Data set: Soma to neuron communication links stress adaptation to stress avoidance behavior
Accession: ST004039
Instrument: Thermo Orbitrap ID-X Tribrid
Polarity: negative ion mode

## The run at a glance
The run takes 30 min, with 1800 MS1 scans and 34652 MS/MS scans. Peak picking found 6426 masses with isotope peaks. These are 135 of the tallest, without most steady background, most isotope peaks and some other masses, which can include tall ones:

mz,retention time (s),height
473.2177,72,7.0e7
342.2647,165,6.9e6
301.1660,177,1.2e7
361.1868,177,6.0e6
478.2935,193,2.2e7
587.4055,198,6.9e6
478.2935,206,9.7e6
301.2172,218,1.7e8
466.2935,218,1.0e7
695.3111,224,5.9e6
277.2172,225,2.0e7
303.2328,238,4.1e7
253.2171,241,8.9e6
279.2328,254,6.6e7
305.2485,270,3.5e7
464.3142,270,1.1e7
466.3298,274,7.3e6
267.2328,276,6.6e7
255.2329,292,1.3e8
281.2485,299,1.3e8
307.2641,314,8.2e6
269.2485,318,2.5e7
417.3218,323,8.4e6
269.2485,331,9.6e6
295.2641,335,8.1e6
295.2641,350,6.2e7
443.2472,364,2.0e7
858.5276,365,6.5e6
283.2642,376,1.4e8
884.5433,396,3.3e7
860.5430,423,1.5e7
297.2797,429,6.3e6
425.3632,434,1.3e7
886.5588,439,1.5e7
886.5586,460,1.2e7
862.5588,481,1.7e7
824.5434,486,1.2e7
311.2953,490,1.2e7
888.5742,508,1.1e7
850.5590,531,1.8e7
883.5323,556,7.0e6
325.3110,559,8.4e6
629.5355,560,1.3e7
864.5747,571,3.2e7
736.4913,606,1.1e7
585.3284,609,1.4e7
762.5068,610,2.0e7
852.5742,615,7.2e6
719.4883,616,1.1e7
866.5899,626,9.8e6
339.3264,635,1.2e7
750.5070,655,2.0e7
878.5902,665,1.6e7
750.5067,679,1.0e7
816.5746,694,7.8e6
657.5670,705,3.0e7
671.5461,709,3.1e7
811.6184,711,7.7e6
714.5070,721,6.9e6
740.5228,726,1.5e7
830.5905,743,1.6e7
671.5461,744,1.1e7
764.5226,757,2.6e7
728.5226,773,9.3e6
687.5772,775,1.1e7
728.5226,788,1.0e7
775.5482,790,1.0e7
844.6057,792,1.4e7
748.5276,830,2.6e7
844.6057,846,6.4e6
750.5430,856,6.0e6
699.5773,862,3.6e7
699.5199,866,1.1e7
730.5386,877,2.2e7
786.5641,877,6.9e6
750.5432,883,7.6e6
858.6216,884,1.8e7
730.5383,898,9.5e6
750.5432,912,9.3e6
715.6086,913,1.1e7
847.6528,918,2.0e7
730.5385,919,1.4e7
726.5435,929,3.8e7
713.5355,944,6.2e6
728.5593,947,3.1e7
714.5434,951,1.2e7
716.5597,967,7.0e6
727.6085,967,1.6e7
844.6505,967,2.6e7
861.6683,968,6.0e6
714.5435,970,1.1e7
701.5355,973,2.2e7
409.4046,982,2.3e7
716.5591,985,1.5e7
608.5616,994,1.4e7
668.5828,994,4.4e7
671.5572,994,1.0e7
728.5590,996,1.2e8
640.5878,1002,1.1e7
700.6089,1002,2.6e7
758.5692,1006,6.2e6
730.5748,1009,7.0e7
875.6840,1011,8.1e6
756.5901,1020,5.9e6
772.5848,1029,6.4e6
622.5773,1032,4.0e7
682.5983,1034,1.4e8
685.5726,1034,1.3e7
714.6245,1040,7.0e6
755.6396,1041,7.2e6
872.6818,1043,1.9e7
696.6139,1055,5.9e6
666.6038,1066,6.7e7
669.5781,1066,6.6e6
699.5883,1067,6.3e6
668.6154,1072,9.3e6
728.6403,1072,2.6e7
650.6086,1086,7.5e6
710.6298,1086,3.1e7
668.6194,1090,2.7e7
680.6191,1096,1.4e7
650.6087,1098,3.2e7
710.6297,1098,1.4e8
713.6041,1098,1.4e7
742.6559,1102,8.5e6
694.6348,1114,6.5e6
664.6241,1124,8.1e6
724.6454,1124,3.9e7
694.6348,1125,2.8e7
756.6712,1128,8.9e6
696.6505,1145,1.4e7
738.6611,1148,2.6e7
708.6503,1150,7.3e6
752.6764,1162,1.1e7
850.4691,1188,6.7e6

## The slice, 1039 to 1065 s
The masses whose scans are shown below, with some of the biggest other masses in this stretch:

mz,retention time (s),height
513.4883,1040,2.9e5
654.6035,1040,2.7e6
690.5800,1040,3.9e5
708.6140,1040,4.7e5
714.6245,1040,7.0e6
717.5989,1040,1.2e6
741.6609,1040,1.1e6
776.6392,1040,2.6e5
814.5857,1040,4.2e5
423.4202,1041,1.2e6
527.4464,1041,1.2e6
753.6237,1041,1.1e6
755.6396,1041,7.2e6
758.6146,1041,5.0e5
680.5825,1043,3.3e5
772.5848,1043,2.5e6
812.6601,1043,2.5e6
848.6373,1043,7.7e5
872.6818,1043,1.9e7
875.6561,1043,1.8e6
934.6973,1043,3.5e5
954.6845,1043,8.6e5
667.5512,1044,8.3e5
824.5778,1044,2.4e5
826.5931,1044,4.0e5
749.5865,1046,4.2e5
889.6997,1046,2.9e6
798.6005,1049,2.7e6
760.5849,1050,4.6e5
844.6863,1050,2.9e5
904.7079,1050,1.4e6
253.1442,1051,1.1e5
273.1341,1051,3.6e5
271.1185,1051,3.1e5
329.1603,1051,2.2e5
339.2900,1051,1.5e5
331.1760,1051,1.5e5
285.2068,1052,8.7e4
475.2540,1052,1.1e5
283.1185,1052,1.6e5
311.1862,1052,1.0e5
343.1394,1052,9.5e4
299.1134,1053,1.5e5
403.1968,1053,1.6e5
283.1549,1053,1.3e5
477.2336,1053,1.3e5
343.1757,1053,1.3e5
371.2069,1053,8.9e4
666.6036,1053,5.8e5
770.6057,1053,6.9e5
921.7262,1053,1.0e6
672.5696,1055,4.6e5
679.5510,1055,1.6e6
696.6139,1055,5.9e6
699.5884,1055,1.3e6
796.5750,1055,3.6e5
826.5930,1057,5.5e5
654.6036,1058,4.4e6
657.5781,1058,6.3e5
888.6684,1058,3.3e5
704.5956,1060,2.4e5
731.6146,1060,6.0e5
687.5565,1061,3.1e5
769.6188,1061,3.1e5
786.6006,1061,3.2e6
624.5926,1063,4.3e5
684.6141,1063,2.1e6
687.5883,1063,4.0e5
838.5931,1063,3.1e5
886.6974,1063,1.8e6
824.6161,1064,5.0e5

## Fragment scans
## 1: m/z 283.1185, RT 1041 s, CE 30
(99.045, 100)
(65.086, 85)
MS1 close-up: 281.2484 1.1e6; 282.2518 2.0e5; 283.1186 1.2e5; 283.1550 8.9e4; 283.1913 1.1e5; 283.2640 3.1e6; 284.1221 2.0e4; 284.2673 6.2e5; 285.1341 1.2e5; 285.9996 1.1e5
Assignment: Ion formula probably C14H19O6-. This scan alone may not settle the call. Confidence 0.89. The spectrum may be mixed.
Fragment ions:
99.045 C5H7O2-

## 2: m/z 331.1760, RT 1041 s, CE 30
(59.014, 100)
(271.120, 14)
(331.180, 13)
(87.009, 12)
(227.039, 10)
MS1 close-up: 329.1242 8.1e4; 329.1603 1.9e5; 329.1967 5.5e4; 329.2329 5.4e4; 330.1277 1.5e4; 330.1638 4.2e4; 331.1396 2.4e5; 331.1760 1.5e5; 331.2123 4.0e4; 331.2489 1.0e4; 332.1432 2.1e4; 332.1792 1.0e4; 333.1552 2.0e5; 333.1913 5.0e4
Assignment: Ion formula C16H27O7-; adduct and structure open. Confidence 0.98.
Fragment ions:
331.180 C16H27O7- (precursor)
271.120 C13H19O6- (C3H8O lost)
87.009 C3H3O3-
59.014 C2H3O2-

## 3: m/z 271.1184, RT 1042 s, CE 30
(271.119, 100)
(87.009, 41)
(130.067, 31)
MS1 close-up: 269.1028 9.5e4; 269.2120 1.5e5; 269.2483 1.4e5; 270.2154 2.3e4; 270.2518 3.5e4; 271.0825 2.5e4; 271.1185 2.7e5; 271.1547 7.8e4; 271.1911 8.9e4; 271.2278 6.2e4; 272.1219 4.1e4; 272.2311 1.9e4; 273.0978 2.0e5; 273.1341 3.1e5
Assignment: Ion formula C13H19O6-; adduct and structure open. This scan alone may not settle the call. Confidence 0.96.
Fragment ions:
271.119 C13H19O6- (precursor)
87.009 C3H3O3-

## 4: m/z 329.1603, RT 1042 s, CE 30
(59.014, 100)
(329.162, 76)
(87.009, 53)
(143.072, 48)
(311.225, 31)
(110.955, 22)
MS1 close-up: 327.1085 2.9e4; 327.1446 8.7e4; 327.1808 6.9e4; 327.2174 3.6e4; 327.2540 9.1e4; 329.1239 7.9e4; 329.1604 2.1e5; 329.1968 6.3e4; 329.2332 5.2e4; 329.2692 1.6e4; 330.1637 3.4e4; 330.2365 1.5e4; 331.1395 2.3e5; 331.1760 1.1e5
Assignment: Ion formula C16H25O7-; adduct and structure open. This scan alone may not settle the call. Confidence 0.93.
Fragment ions:
329.162 C16H25O7- (precursor)
143.072 C7H11O3-
87.009 C3H3O3-
59.014 C2H3O2-

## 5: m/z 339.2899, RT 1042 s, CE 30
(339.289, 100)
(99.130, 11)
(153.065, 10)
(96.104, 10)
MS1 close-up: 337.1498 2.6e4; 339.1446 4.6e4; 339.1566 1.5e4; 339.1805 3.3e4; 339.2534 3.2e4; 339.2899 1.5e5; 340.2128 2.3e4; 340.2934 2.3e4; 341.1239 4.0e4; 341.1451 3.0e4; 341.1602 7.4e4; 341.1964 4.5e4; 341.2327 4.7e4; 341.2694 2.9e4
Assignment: Ion formula probably C21H39O3-.

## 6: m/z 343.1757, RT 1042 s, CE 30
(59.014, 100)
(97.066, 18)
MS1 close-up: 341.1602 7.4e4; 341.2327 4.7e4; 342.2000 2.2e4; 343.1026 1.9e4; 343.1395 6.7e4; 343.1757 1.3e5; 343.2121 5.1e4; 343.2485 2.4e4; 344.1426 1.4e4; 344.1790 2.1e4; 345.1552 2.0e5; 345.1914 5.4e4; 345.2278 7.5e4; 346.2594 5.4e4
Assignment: Ion formula C17H27O7-; adduct and structure open. This scan alone may not settle the call. Confidence 0.97. The spectrum may be mixed.
Fragment ions:
97.066 C6H9O-
59.014 C2H3O2-

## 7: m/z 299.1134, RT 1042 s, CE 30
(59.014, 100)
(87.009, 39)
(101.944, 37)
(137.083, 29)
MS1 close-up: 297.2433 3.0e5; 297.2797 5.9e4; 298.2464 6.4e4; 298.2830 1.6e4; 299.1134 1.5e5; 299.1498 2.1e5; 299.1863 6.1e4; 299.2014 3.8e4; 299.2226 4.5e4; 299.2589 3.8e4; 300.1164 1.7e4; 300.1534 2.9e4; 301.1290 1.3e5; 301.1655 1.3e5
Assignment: Ion formula probably C14H19O7-. Confidence 0.68. The spectrum may be mixed.
Fragment ions:
87.009 C3H3O3-
59.014 C2H3O2-

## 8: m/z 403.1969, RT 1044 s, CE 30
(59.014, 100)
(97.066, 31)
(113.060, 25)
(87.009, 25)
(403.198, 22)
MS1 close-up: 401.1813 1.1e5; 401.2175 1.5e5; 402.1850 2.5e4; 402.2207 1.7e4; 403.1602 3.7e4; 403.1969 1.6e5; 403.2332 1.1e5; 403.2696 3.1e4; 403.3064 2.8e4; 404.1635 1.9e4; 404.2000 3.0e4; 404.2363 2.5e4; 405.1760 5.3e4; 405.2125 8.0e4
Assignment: Ion formula C19H31O9-; adduct and structure open. Confidence 0.99.
Fragment ions:
403.198 C19H31O9- (precursor)
113.060 C6H9O2-
97.066 C6H9O-
87.009 C3H3O3-
59.014 C2H3O2-

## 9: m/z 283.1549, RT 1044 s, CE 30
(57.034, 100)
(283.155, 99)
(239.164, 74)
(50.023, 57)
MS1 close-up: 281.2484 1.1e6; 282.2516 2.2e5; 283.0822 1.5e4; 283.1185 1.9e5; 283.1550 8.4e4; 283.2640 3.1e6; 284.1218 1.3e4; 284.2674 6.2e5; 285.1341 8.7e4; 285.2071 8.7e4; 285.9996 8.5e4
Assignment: C15H23O5-; most likely C15H24O5 as [M-H]-. No structure assigned. The spectrum may be mixed.

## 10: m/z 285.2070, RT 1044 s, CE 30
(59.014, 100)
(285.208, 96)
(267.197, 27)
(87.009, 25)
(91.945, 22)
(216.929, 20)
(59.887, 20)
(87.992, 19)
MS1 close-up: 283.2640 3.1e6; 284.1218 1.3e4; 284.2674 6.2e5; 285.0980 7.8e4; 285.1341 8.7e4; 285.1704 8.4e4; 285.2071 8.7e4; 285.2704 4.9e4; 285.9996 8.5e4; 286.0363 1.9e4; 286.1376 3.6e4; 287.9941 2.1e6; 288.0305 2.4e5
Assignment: Ion formula C16H29O4-; adduct and structure open. Confidence 1.00.
Fragment ions:
285.208 C16H29O4- (precursor)
267.197 C16H27O3- (H2O lost)
87.009 C3H3O3-
59.014 C2H3O2-

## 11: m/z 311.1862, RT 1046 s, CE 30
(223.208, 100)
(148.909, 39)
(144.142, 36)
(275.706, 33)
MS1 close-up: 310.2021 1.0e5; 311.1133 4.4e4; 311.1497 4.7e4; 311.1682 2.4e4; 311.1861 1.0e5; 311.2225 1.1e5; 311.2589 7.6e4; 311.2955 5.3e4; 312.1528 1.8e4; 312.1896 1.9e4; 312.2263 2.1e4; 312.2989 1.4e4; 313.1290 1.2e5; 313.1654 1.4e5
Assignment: Ion formula probably C17H27O5-. The spectrum may be mixed.

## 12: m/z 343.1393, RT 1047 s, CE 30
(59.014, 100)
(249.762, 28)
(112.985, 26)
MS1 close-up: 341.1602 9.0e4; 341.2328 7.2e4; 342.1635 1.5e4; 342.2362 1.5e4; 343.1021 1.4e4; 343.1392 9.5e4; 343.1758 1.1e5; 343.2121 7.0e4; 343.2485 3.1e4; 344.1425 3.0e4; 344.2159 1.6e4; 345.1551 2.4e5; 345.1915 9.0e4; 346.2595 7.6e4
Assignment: Ion formula probably C16H23O8-. Confidence 0.64. The spectrum may be mixed.
Fragment ions:
59.014 C2H3O2-

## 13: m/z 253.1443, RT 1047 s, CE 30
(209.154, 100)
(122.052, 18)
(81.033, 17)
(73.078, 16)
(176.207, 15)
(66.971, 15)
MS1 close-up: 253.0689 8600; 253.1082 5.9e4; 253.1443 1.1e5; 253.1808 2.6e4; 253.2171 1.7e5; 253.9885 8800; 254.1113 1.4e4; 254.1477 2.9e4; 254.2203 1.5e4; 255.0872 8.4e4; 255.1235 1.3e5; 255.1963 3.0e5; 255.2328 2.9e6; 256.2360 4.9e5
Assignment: Ion formula C14H21O4-; adduct and structure open. Confidence 0.95.
Fragment ions:
209.154 C13H21O2- (CO2 lost)

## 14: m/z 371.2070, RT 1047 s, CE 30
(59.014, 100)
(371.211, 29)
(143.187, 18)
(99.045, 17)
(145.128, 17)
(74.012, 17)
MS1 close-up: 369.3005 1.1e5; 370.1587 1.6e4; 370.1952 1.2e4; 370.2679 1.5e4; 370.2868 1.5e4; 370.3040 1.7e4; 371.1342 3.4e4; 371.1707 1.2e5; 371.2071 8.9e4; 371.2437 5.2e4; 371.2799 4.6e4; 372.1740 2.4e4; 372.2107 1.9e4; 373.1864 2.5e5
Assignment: Ion formula C19H31O7-; adduct and structure open. Confidence 0.95.
Fragment ions:
371.211 C19H31O7- (precursor)
99.045 C5H7O2-
59.014 C2H3O2-

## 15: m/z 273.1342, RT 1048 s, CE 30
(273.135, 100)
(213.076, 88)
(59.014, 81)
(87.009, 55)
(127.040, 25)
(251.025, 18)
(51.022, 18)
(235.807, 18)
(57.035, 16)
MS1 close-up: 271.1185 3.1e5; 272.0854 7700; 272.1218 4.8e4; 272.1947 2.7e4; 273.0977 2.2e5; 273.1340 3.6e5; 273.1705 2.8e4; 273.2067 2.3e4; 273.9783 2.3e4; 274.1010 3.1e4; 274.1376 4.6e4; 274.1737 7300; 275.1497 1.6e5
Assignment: Ion formula C13H21O6-; adduct and structure open. Confidence 1.00.
Fragment ions:
273.135 C13H21O6- (precursor)
213.076 C10H13O5- (C3H8O lost)
127.040 C6H7O3-
87.009 C3H3O3-
59.014 C2H3O2-
57.035 C3H5O-

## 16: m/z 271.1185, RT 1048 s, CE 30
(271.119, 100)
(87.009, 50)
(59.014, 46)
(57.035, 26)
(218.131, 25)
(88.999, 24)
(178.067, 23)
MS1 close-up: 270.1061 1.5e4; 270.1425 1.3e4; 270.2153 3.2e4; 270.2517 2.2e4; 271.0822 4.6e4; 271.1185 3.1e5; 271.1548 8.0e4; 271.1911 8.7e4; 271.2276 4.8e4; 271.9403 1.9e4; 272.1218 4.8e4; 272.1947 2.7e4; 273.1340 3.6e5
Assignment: Ion formula C13H19O6-; adduct and structure open. Confidence 0.99.
Fragment ions:
271.119 C13H19O6- (precursor)
87.009 C3H3O3-
59.014 C2H3O2-
57.035 C3H5O-

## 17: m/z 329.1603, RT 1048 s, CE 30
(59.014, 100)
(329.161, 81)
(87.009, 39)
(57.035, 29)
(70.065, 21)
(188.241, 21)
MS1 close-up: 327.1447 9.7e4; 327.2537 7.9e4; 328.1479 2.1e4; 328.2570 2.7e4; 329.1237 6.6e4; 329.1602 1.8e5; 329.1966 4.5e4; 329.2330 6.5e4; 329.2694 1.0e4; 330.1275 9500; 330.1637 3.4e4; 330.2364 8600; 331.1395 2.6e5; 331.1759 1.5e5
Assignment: Ion formula C16H25O7-; adduct and structure open. Confidence 0.95.
Fragment ions:
329.161 C16H25O7- (precursor)
87.009 C3H3O3-
59.014 C2H3O2-
57.035 C3H5O-

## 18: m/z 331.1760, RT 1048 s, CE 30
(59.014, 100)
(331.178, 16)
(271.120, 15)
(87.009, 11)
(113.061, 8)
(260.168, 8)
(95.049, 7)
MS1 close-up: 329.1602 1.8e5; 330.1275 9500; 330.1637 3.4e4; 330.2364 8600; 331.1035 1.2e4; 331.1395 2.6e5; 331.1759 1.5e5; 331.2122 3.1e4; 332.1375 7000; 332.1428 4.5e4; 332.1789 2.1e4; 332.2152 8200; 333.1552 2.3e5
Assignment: Ion formula C16H27O7-; adduct and structure open. Confidence 0.98.
Fragment ions:
331.178 C16H27O7- (precursor)
113.061 C6H9O2-
87.009 C3H3O3-
59.014 C2H3O2-

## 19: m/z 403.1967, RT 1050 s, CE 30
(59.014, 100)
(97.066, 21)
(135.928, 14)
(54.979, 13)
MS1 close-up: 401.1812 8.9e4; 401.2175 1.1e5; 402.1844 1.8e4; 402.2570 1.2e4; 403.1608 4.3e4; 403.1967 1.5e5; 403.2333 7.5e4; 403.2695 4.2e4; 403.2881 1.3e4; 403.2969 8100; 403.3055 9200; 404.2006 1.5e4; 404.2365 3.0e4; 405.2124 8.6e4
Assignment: Ion formula probably C19H31O9-. Confidence 0.64. The spectrum may be mixed.
Fragment ions:
97.066 C6H9O-
59.014 C2H3O2-

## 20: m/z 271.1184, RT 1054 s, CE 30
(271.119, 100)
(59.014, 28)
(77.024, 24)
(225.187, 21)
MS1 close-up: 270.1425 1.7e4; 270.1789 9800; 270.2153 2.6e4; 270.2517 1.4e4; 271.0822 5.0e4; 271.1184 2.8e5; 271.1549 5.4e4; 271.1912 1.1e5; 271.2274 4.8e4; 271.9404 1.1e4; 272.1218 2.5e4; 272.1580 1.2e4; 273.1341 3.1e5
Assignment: Ion formula C13H19O6-; adduct and structure open. This scan alone may not settle the call. Confidence 0.91.
Fragment ions:
271.119 C13H19O6- (precursor)
77.024 C2H5O3-
59.014 C2H3O2-

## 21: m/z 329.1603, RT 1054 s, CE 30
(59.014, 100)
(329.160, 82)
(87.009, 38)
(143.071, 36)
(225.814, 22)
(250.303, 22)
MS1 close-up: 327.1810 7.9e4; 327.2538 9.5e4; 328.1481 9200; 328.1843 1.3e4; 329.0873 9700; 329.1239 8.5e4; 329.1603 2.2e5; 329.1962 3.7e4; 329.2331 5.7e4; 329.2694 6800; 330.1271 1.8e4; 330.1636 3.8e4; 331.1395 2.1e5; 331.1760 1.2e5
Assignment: Ion formula probably C16H25O7-. Confidence 0.85.
Fragment ions:
329.160 C16H25O7- (precursor)
143.071 C7H11O3-
87.009 C3H3O3-
59.014 C2H3O2-

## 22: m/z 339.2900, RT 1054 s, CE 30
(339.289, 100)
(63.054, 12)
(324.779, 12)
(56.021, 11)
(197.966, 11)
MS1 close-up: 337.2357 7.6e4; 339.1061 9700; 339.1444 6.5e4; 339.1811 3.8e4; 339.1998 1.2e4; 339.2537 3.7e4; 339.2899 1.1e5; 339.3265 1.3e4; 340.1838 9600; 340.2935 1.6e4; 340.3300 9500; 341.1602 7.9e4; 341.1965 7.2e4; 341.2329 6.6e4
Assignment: Ion formula probably C21H39O3-. The spectrum may be mixed.

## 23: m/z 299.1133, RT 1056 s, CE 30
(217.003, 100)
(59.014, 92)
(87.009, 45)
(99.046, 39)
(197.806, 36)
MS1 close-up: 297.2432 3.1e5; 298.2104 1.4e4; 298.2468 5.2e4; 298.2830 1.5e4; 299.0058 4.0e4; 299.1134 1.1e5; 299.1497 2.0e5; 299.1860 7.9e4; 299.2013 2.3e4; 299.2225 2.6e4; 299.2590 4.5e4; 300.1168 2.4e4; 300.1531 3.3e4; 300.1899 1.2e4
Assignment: Ion formula probably C14H19O7-. Confidence 0.79. The spectrum may be mixed.
Fragment ions:
99.046 C5H7O2-
87.009 C3H3O3-
59.014 C2H3O2-

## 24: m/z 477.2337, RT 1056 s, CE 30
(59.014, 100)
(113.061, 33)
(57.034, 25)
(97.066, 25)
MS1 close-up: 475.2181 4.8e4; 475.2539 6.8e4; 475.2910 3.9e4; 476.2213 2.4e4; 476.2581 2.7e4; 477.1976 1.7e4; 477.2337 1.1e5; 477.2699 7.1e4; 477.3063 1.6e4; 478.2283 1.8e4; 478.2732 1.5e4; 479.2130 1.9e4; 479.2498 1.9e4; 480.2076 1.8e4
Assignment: Ion formula probably C22H37O11-. Confidence 0.68.
Fragment ions:
113.061 C6H9O2-
97.066 C6H9O-
59.014 C2H3O2-
57.034 C3H5O-

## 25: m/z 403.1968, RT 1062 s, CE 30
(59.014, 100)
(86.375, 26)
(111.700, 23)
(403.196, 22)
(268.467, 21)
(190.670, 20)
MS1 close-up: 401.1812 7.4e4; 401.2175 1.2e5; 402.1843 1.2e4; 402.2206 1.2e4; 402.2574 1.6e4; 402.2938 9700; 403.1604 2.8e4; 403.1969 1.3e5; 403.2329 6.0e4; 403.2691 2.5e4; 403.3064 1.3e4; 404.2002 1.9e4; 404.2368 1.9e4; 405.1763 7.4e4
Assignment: Ion formula C19H31O9-; adduct and structure open. This scan alone may not settle the call. Confidence 0.96.
Fragment ions:
403.196 C19H31O9- (precursor)
59.014 C2H3O2-

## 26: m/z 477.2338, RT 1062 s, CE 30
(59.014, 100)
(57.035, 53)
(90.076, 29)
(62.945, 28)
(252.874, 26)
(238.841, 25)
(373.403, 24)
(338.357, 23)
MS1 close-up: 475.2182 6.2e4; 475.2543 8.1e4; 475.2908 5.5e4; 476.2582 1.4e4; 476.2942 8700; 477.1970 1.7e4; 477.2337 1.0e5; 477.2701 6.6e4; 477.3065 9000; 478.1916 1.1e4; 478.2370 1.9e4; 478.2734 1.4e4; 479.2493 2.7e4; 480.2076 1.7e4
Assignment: Ion formula probably C22H37O11-. This scan alone may not settle the call. Much of the strong signal is not assigned to this ion.

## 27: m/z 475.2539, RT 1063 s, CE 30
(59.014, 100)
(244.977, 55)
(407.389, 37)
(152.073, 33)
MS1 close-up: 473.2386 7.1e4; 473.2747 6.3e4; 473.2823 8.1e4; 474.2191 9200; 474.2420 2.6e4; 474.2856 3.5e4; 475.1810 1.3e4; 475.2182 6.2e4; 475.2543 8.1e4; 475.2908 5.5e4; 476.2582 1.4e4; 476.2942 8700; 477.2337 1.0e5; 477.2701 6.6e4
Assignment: Ion formula probably C23H39O10-. Another ion of the same compound would help confirm this. Much of the strong signal is not assigned to this ion. The spectrum may be mixed.

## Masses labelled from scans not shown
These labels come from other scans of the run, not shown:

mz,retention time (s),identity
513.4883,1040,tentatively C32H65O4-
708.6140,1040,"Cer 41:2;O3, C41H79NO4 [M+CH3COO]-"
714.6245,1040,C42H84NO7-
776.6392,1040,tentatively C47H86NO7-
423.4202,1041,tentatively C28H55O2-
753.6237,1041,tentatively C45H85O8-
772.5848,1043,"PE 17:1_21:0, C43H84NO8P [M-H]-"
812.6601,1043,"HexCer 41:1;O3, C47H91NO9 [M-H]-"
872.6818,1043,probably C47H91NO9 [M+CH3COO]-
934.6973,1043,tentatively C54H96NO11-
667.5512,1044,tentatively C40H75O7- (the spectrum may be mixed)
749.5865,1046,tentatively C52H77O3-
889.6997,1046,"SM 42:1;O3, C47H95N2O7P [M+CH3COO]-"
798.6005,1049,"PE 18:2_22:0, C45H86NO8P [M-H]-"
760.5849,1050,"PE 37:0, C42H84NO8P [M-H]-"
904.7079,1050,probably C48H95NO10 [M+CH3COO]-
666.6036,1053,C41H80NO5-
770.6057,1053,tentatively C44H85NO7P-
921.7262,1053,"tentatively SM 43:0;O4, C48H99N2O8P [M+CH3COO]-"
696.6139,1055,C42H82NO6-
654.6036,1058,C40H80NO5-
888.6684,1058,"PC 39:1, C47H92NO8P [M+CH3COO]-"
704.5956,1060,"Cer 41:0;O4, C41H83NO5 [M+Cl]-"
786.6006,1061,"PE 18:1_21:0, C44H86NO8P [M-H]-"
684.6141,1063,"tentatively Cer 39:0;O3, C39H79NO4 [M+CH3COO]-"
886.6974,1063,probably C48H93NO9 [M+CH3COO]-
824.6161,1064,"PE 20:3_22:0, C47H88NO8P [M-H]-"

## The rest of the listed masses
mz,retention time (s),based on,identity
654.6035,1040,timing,probably [M-H]- of the molecule that gives 714.6245 (C40H81NO5)
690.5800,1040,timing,probably [M+Cl]- of the molecule that gives 714.6245 (C40H81NO5)
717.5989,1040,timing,probably [M+NO3]- of the molecule that gives 714.6245 (C40H81NO5)
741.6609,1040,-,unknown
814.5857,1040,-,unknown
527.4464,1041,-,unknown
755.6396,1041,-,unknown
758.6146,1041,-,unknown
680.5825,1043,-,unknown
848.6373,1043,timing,probably [M+Cl]- of the molecule that gives 812.6601 (HexCer 41:1;O3)
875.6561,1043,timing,probably [M+NO3]- of the molecule that gives 812.6601 (HexCer 41:1;O3)
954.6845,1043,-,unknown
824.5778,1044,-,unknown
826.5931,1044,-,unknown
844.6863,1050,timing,probably [M-H]- of the molecule that gives 904.7079 (C48H95NO10)
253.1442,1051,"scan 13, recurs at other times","C14H21O4- (perhaps background, or a peak's tail)"
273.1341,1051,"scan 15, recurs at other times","C13H21O6- (perhaps background, or a peak's tail)"
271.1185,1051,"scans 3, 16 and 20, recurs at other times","probably C13H19O6- (perhaps background, or a peak's tail)"
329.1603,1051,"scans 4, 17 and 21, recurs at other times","probably C16H25O7- (perhaps background, or a peak's tail)"
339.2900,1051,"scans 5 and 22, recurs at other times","tentatively C21H39O3- (perhaps background, or a peak's tail)"
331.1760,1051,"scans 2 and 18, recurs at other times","C16H27O7- (perhaps background, or a peak's tail)"
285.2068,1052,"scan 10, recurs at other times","C16H29O4- (perhaps background, or a peak's tail)"
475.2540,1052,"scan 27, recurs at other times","tentatively C23H39O10- (the spectrum may be mixed) (perhaps background, or a peak's tail)"
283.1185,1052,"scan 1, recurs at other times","tentatively C14H19O6- (the spectrum may be mixed) (perhaps background, or a peak's tail)"
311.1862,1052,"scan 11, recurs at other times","tentatively C17H27O5- (the spectrum may be mixed) (perhaps background, or a peak's tail)"
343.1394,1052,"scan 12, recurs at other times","tentatively C16H23O8- (the spectrum may be mixed) (perhaps background, or a peak's tail)"
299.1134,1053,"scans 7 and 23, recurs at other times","tentatively C14H19O7- (the spectrum may be mixed) (perhaps background, or a peak's tail)"
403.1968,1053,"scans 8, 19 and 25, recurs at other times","C19H31O9- (perhaps background, or a peak's tail)"
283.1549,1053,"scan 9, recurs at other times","probably C15H24O5 [M-H]- (the spectrum may be mixed) (perhaps background, or a peak's tail)"
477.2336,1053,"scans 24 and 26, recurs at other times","tentatively C22H37O11- (perhaps background, or a peak's tail)"
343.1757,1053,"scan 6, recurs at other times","probably C17H27O7- (the spectrum may be mixed) (perhaps background, or a peak's tail)"
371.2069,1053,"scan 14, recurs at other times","C19H31O7- (perhaps background, or a peak's tail)"
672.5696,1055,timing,probably [M+Cl]- of the molecule that gives 696.6139 (C40H79NO4)
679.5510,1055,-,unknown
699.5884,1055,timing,probably [M+NO3]- of the molecule that gives 696.6139 (C40H79NO4)
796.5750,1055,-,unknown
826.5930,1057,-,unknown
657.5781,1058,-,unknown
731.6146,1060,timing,probably [M+NO3]- of the molecule that gives 704.5956 (Cer 41:0;O4)
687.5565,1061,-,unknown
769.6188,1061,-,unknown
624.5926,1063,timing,probably [M-H]- of the molecule that gives 684.6141 (tentatively Cer 39:0;O3)
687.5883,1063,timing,probably [M+NO3]- of the molecule that gives 684.6141 (tentatively Cer 39:0;O3)
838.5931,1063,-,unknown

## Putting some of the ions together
- At 1040 s, 4 masses probably come from one molecule, C40H81NO5: 714.6245 [M+CH3COO]-, 654.6035 [M-H]-, 690.5800 [M+Cl]- and 717.5989 [M+NO3]-.
- At 1043 s, 3 masses probably come from one molecule, HexCer 41:1;O3 (C47H91NO9): 812.6601 [M-H]-, 848.6373 [M+Cl]- and 875.6561 [M+NO3]-.
- At 1050 s, 2 masses probably come from one molecule, C48H95NO10: 904.7079 [M+CH3COO]- and 844.6863 [M-H]-.
- At 1055 s, 3 masses probably come from one molecule, C40H79NO4: 696.6139 [M+CH3COO]-, 672.5696 [M+Cl]- and 699.5884 [M+NO3]-.
- At 1060 s, 2 masses probably come from one molecule, Cer 41:0;O4 (C41H83NO5): 704.5956 [M+Cl]- and 731.6146 [M+NO3]-.
- At 1063 s, 3 masses probably come from one molecule, tentatively Cer 39:0;O3 (C39H79NO4): 684.6141 [M+CH3COO]-, 624.5926 [M-H]- and 687.5883 [M+NO3]-.